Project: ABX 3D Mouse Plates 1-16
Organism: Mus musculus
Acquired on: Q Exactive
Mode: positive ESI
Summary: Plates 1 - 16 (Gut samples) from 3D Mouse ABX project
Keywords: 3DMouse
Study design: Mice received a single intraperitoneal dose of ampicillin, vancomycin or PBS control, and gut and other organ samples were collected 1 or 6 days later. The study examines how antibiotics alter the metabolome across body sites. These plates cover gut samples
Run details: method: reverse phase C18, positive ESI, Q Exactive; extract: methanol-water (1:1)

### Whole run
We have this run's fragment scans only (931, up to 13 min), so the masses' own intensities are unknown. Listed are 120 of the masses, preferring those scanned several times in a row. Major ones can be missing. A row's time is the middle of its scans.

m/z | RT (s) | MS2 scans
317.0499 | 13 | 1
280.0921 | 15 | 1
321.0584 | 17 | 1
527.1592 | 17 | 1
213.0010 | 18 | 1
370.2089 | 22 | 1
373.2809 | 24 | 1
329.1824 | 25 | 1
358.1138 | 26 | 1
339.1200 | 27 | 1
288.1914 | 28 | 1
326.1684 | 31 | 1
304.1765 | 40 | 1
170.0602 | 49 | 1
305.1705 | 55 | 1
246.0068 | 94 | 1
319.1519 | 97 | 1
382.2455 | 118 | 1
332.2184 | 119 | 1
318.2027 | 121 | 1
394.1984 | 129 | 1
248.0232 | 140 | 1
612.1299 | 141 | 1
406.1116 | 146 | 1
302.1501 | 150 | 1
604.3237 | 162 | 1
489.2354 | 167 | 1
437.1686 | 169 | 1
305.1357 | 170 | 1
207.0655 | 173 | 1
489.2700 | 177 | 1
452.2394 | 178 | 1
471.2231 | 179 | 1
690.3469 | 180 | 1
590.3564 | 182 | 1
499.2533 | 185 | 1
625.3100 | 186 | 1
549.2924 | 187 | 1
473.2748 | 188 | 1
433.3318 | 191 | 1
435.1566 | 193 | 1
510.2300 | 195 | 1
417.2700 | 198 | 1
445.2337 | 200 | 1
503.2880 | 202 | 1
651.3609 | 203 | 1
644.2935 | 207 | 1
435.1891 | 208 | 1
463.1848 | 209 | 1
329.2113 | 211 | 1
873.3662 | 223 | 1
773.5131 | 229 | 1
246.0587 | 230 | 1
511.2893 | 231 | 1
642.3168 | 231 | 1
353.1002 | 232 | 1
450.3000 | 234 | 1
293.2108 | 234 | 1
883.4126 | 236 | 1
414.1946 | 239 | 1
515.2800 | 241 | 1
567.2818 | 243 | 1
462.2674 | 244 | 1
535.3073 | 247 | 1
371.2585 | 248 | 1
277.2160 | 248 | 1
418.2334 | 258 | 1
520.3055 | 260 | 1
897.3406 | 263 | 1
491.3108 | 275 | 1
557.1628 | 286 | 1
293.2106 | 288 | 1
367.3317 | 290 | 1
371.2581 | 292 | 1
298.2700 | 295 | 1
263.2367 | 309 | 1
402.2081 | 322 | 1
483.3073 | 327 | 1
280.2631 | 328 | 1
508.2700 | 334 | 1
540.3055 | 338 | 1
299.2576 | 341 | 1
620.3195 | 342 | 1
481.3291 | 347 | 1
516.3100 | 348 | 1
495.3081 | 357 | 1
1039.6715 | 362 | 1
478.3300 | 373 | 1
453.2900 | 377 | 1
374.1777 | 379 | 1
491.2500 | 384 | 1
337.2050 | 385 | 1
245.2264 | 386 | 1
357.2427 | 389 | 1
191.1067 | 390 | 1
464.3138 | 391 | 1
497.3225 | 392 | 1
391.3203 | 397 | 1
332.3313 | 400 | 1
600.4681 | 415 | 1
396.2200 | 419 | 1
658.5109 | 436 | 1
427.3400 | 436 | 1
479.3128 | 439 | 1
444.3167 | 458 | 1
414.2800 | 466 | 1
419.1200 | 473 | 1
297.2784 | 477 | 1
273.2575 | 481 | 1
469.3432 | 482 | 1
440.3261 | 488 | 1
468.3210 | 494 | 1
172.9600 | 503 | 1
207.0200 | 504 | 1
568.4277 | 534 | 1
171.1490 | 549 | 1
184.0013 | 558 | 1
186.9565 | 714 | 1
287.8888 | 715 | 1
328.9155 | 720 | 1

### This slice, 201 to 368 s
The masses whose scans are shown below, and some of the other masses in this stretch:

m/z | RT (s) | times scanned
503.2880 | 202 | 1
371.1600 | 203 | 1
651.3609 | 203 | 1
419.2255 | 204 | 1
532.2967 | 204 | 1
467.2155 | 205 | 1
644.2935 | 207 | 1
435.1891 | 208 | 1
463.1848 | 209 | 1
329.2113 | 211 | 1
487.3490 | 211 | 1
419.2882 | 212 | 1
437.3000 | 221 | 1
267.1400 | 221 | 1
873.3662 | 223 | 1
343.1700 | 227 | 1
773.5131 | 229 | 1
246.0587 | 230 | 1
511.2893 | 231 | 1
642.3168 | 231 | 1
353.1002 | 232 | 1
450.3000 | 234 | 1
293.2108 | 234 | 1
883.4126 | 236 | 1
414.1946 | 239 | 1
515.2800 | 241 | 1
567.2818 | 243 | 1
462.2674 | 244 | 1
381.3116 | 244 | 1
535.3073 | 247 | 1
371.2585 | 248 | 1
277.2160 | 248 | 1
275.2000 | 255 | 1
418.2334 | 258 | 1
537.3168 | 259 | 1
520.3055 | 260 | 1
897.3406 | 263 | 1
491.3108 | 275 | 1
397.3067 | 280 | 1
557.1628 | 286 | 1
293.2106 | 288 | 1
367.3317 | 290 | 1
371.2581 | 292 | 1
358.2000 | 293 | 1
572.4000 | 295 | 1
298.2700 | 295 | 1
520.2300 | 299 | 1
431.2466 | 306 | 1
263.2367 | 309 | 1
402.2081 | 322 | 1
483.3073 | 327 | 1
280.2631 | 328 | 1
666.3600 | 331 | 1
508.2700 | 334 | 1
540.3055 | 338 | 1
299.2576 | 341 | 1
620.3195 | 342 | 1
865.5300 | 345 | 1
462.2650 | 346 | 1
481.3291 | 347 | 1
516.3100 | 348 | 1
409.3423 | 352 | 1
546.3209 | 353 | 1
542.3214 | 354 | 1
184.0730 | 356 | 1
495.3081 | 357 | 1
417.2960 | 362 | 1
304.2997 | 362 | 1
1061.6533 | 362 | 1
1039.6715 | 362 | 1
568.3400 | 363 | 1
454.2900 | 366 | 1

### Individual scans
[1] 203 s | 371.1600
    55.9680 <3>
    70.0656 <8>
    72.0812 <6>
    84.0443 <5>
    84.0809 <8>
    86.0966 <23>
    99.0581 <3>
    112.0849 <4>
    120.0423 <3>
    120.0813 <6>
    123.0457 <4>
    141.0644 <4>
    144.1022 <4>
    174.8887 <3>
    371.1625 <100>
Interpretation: Formula candidates: C20H23N2O5+, score 0.81. If right, neutral C20H22N2O5, [M+H]+. If C20H23N2O5+: assigned product ions: 144.1022 C7H14NO2+, 120.0813 C8H10N+, 86.0966 C5H12N+, 84.0809 C5H10N+, 84.0443 C4H6NO+, 72.0812 C4H10N+, 70.0656 C4H8N+. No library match.

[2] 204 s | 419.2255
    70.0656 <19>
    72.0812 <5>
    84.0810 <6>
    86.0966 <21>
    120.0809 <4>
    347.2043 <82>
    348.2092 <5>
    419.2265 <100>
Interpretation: Fragments with one fitting formula: 86.0966 C5H12N+, 84.0810 C5H10N+, 72.0812 C4H10N+, 70.0656 C4H8N+. Formula: undetermined. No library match.

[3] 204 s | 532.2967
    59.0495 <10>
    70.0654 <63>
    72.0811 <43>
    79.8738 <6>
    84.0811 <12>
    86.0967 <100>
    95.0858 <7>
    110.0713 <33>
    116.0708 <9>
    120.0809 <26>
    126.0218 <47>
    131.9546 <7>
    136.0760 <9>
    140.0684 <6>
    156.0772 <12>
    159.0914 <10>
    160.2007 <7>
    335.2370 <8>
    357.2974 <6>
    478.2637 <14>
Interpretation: Fragments with one fitting formula: 159.0914 C10H11N2+, 156.0772 C6H10N3O2+, 136.0760 C8H10NO+, 120.0809 C8H10N+, 116.0708 C5H10NO2+, 110.0713 C5H8N3+, 95.0858 C7H11+, 86.0967 C5H12N+, 84.0811 C5H10N+, 72.0811 C4H10N+, 70.0654 C4H8N+, 59.0495 C3H7O+. Formula: undetermined. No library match.

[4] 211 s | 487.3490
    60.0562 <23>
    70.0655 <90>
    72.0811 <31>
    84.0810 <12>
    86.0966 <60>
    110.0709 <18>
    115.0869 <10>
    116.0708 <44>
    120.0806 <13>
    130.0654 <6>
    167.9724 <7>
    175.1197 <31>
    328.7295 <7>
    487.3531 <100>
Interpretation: Fragments with one fitting formula: 130.0654 C9H8N+, 120.0806 C8H10N+, 116.0708 C5H10NO2+, 115.0869 C5H11N2O+, 110.0709 C5H8N3+, 86.0966 C5H12N+, 84.0810 C5H10N+, 72.0811 C4H10N+, 70.0655 C4H8N+. Formula candidates: C24H47N4O6+, score 0.33. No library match.

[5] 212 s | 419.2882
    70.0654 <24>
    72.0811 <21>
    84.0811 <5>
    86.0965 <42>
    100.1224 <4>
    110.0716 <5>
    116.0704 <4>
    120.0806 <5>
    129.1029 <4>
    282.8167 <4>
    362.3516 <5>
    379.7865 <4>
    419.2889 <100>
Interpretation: Ion formula probably C24H39N2O4+. This scan alone may not settle the call. Confidence 0.71.
Chance of each structure for C24H38N2O4 [M+H]+: CNCCCON=C1CCC2(C)C(C1)C(CO)C(=O)C1C3CCC(=O)C3(C)CCC12, p=10%; CC(C)(CN)ONC1=CC2C(CO)C(=O)C3C4CCC(=O)C4(C)CCC3C2(C)CC1, p=5%; other, p=85%
Assigned peaks: 70.0654 C4H8N+; 72.0811 C4H10N+; 84.0811 C5H10N+; 86.0965 C5H12N+; 116.0704 C5H10NO2+; 120.0806 C8H10N+; 129.1029 C6H13N2O+; 419.2889 C24H39N2O4+ (precursor)

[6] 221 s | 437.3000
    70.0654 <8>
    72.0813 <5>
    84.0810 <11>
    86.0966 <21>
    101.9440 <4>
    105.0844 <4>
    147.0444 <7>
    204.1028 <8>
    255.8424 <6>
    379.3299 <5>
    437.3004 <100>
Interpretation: C22H42N2NaO5+; most likely C22H42N2O5 as [M+Na]+. No structure assigned. Another ion of the same compound would help confirm this. Confidence 0.71.
Assigned peaks: 70.0654 C4H8N+; 72.0813 C4H10N+; 84.0810 C5H10N+; 86.0966 C5H12N+; 147.0444 C9H7O2+; 204.1028 C12H14NO2+; 437.3004 C22H42N2NaO5+ (precursor)

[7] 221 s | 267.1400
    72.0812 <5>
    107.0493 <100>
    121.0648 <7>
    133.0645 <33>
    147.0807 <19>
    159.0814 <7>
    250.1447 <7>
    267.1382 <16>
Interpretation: Ion formula probably C18H19O2+. Confidence 0.80.
Chance of each structure for C18H22O4 [M+H-2H2O]+: Enterodiol, OCC(Cc1cccc(O)c1)C(CO)Cc1cccc(O)c1, p=20%; other, p=80%
Assigned peaks: 107.0493 C7H7O+; 121.0648 C8H9O+; 133.0645 C9H9O+; 147.0807 C10H11O+; 159.0814 C11H11O+; 267.1382 C18H19O2+ (precursor)

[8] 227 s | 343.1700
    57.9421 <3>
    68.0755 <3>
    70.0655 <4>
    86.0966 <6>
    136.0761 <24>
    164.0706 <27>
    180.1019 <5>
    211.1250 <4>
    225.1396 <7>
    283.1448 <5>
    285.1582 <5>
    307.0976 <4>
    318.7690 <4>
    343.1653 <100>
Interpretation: Fragments with one fitting formula: 136.0761 C8H10NO+, 86.0966 C5H12N+, 70.0655 C4H8N+. Formula: undetermined. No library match.

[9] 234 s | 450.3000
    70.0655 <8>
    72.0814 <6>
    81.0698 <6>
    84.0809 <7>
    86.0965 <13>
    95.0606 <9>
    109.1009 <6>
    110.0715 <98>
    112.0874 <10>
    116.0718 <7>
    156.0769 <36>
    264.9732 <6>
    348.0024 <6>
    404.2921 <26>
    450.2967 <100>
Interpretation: Fragments with one fitting formula: 156.0769 C6H10N3O2+, 110.0715 C5H8N3+, 109.1009 C8H13+, 95.0606 C5H7N2+, 86.0965 C5H12N+, 84.0809 C5H10N+, 81.0698 C6H9+, 72.0814 C4H10N+, 70.0655 C4H8N+. Formula: undetermined. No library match.

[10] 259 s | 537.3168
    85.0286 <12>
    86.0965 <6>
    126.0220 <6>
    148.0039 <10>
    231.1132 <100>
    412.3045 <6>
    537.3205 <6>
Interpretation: Fragments with one fitting formula: 86.0965 C5H12N+, 85.0286 C4H5O2+. Formula: undetermined. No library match.

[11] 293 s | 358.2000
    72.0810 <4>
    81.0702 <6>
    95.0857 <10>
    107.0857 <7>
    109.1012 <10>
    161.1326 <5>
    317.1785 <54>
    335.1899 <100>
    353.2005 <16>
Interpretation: Fragments with one fitting formula: 161.1326 C12H17+, 109.1012 C8H13+, 107.0857 C8H11+, 95.0857 C7H11+, 81.0702 C6H9+. Formula: undetermined. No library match.

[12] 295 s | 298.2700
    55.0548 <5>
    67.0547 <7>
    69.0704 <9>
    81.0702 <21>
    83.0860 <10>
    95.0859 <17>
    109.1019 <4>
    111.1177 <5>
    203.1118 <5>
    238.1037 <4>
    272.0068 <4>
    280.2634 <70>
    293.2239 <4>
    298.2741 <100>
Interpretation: Fragments with one fitting formula: 95.0859 C7H11+, 83.0860 C6H11+, 81.0702 C6H9+, 69.0704 C5H9+, 67.0547 C5H7+, 55.0548 C4H7+. Formula: undetermined. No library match.

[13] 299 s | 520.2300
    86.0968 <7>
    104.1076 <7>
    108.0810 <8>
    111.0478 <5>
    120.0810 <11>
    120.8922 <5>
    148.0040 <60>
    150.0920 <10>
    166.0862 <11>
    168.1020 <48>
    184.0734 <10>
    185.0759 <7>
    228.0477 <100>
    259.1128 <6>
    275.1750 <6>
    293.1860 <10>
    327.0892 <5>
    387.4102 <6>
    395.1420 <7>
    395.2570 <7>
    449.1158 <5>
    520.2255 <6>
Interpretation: Fragments with one fitting formula: 150.0920 C9H12NO+, 120.0810 C8H10N+, 108.0810 C7H10N+, 104.1076 C5H14NO+, 86.0968 C5H12N+. Formula: undetermined. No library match.

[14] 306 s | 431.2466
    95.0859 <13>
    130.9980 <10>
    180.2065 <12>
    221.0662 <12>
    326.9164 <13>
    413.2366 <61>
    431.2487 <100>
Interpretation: Losses from the precursor: H2O to 413.2366. Fragments with one fitting formula: 95.0859 C7H11+. Formula: undetermined. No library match.

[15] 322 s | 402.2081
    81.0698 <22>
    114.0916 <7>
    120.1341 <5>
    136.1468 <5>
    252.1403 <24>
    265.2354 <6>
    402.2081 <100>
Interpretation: C21H33NNaO3S+; most likely C21H33NO3S as [M+Na]+. No structure assigned. Another ion of the same compound would help confirm this. Confidence 0.89.
Assigned peaks: 81.0698 C6H9+; 114.0916 C6H12NO+; 252.1403 C12H23NNaOS+; 402.2081 C21H33NNaO3S+ (precursor)

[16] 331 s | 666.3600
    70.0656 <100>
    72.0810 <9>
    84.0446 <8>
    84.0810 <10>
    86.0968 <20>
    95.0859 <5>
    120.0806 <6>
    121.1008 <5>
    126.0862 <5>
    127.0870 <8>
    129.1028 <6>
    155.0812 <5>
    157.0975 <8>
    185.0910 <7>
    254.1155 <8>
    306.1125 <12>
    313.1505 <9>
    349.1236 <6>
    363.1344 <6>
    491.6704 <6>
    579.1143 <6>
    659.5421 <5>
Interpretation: Fragments with one fitting formula: 157.0975 C7H13N2O2+, 129.1028 C6H13N2O+, 127.0870 C6H11N2O+, 121.1008 C9H13+, 120.0806 C8H10N+, 86.0968 C5H12N+, 84.0810 C5H10N+, 84.0446 C4H6NO+, 72.0810 C4H10N+, 70.0656 C4H8N+. Formula: undetermined. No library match.

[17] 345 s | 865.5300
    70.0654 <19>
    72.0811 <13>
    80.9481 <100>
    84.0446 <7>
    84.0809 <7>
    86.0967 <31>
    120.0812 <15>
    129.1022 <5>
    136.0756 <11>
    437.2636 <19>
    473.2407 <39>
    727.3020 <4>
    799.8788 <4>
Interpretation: Fragments with one fitting formula: 129.1022 C6H13N2O+, 120.0812 C8H10N+, 86.0967 C5H12N+, 84.0809 C5H10N+, 84.0446 C4H6NO+, 72.0811 C4H10N+, 70.0654 C4H8N+. Formula: undetermined. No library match.

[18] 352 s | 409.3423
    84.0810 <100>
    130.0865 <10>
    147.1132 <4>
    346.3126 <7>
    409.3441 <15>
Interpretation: C24H45N2O3+; most likely C24H44N2O3 as [M+H]+. No structure assigned. Confidence 0.99.
Assigned peaks: 84.0810 C5H10N+; 130.0865 C6H12NO2+; 147.1132 C6H15N2O2+; 409.3441 C24H45N2O3+ (precursor)

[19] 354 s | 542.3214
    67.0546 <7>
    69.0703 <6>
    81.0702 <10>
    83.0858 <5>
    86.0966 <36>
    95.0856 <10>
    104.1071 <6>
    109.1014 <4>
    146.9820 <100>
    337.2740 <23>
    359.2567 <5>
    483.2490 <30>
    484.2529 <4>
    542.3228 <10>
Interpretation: C26H50NNaO7P+; most likely C26H50NO7P as [M+Na]+. No structure assigned. Confidence 0.97.
Assigned peaks: 67.0546 C5H7+; 69.0703 C5H9+; 81.0702 C6H9+; 83.0858 C6H11+; 86.0966 C5H12N+; 95.0856 C7H11+; 104.1071 C5H14NO+; 109.1014 C8H13+; 146.9820 C2H5NaO4P+; 337.2740 C21H37O3+; 359.2567 C21H36NaO3+; 483.2490 C23H41NaO7P+ (loss of C3H9N); 542.3228 C26H50NNaO7P+ (precursor)

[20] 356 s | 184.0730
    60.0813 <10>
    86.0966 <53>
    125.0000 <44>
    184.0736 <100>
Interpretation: Ion formula C5H15NO4P+; adduct and structure open. Confidence 1.00.
Assigned peaks: 60.0813 C3H10N+; 86.0966 C5H12N+ (loss of H3PO4); 125.0000 C2H6O4P+ (loss of C3H9N); 184.0736 C5H15NO4P+ (precursor)

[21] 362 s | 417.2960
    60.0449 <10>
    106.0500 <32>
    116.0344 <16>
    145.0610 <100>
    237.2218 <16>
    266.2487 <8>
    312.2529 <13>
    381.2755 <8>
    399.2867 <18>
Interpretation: C21H41N2O6+; most likely C21H40N2O6 as [M+H]+. No structure assigned. Confidence 0.98. Likely class: Carboxylic acids and derivatives.
Chance of each structure for C21H40N2O6 [M+H]+: CCCCCCCCCCCCCC(O)CC(=O)NCC(=O)NC(CO)C(=O)O (in silico), p=15%; CC(C)CCCCCCCCCCC(O)CC(=O)NCC(=O)NC(CO)C(=O)O (in silico), p=6%; other, p=79%
Assigned peaks: 60.0449 C2H6NO+; 106.0500 C3H8NO3+; 116.0344 C4H6NO3+; 145.0610 C5H9N2O3+; 237.2218 C16H29O+; 266.2487 C17H32NO+; 312.2529 C18H34NO3+; 381.2755 C21H37N2O4+ (loss of 2 H2O); 399.2867 C21H39N2O5+ (loss of H2O)

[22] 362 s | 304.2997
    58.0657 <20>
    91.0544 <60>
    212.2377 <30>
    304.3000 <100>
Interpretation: Benzododecinium, CCCCCCCCCCCC[N+](C)(C)Cc1ccccc1 or a close isomer (C21H38N, [M]+). Confidence 0.97.
Assigned peaks: 58.0657 C3H8N+; 91.0544 C7H7+; 212.2377 C14H30N+ (loss of C7H8); 304.3000 C21H38N+ (precursor)

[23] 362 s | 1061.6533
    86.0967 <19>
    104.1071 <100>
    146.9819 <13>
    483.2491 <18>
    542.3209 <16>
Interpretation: Ion formula C52H100N2NaO14P2+; adduct and structure open. Confidence 0.91.
Assigned peaks: 86.0967 C5H12N+; 104.1071 C5H14NO+; 146.9819 C2H5NaO4P+

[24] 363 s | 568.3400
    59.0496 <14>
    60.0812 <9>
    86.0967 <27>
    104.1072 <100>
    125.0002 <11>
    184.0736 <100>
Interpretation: [M+H]+ of LPC 22:6, C30H50NO7P (rule-based lipid annotation).
Assigned peaks: 59.0496 C3H7O+; 60.0812 C3H10N+; 86.0967 C5H12N+; 104.1072 C5H14NO+; 125.0002 C2H6O4P+; 184.0736 C5H15NO4P+

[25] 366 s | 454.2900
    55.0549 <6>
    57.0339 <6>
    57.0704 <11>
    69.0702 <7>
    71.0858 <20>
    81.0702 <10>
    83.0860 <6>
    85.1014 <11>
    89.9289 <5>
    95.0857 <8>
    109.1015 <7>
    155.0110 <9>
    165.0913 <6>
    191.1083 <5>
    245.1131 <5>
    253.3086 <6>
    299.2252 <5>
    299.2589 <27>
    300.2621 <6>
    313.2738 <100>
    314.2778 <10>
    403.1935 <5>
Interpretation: Ion formula C21H45NO7P+; adduct and structure open. Confidence 1.00.
Assigned peaks: 55.0549 C4H7+; 57.0339 C3H5O+; 57.0704 C4H9+; 69.0702 C5H9+; 71.0858 C5H11+; 81.0702 C6H9+; 83.0860 C6H11+; 85.1014 C6H13+; 95.0857 C7H11+; 109.1015 C8H13+; 155.0110 C3H8O5P+; 165.0913 C10H13O2+; 299.2589 C18H35O3+; 313.2738 C19H37O3+

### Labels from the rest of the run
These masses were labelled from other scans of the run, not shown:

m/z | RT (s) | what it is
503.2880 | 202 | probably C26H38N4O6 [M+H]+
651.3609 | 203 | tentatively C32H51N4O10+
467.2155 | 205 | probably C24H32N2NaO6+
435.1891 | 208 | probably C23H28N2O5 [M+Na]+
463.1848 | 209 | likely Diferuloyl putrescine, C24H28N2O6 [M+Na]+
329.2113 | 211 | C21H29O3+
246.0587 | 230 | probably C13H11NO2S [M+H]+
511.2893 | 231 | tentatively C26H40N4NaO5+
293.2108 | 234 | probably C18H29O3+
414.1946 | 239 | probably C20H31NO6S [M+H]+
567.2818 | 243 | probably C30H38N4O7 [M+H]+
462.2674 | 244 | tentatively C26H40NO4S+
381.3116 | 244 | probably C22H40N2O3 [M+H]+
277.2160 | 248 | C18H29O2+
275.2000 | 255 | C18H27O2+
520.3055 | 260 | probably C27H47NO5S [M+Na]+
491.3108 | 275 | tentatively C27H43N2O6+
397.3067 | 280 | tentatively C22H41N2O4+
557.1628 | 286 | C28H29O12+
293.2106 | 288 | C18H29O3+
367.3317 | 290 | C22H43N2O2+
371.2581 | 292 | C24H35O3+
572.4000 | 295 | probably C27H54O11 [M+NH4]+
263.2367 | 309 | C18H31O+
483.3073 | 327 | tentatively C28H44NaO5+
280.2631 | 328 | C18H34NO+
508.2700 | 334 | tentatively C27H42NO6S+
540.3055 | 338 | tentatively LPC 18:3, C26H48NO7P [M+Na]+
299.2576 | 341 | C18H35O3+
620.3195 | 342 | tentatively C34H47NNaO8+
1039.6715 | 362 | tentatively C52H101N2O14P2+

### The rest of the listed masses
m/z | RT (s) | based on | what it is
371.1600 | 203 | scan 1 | unassigned
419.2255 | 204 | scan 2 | unassigned
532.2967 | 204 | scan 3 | unassigned
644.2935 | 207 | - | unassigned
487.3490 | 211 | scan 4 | unassigned
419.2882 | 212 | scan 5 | tentatively C24H39N2O4+
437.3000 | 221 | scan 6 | probably C22H42N2O5 [M+Na]+
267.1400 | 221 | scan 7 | tentatively C18H19O2+
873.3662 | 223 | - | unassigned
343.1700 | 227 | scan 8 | unassigned
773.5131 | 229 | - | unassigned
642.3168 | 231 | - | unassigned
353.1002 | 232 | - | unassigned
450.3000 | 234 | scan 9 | unassigned
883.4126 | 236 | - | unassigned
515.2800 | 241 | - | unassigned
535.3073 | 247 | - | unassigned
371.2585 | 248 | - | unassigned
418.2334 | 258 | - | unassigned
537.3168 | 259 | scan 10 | unassigned
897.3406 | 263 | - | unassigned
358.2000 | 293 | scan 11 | unassigned
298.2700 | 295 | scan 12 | unassigned
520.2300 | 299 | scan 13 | unassigned
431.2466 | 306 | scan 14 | unassigned
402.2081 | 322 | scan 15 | probably C21H33NO3S [M+Na]+
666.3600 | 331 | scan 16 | unassigned
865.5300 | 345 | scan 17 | unassigned
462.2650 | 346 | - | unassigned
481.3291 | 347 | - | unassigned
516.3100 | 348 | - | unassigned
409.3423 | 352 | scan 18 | probably C24H44N2O3 [M+H]+
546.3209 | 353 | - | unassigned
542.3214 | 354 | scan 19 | probably C26H50NO7P [M+Na]+
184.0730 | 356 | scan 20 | C5H15NO4P+
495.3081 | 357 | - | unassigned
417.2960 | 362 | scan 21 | probably C21H40N2O6 [M+H]+
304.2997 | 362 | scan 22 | Benzododecinium or an isomer, C21H38N [M]+, usually a lab contaminant
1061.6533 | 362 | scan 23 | C52H100N2NaO14P2+
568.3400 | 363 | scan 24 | LPC 22:6, C30H50NO7P [M+H]+
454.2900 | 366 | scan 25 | C21H45NO7P+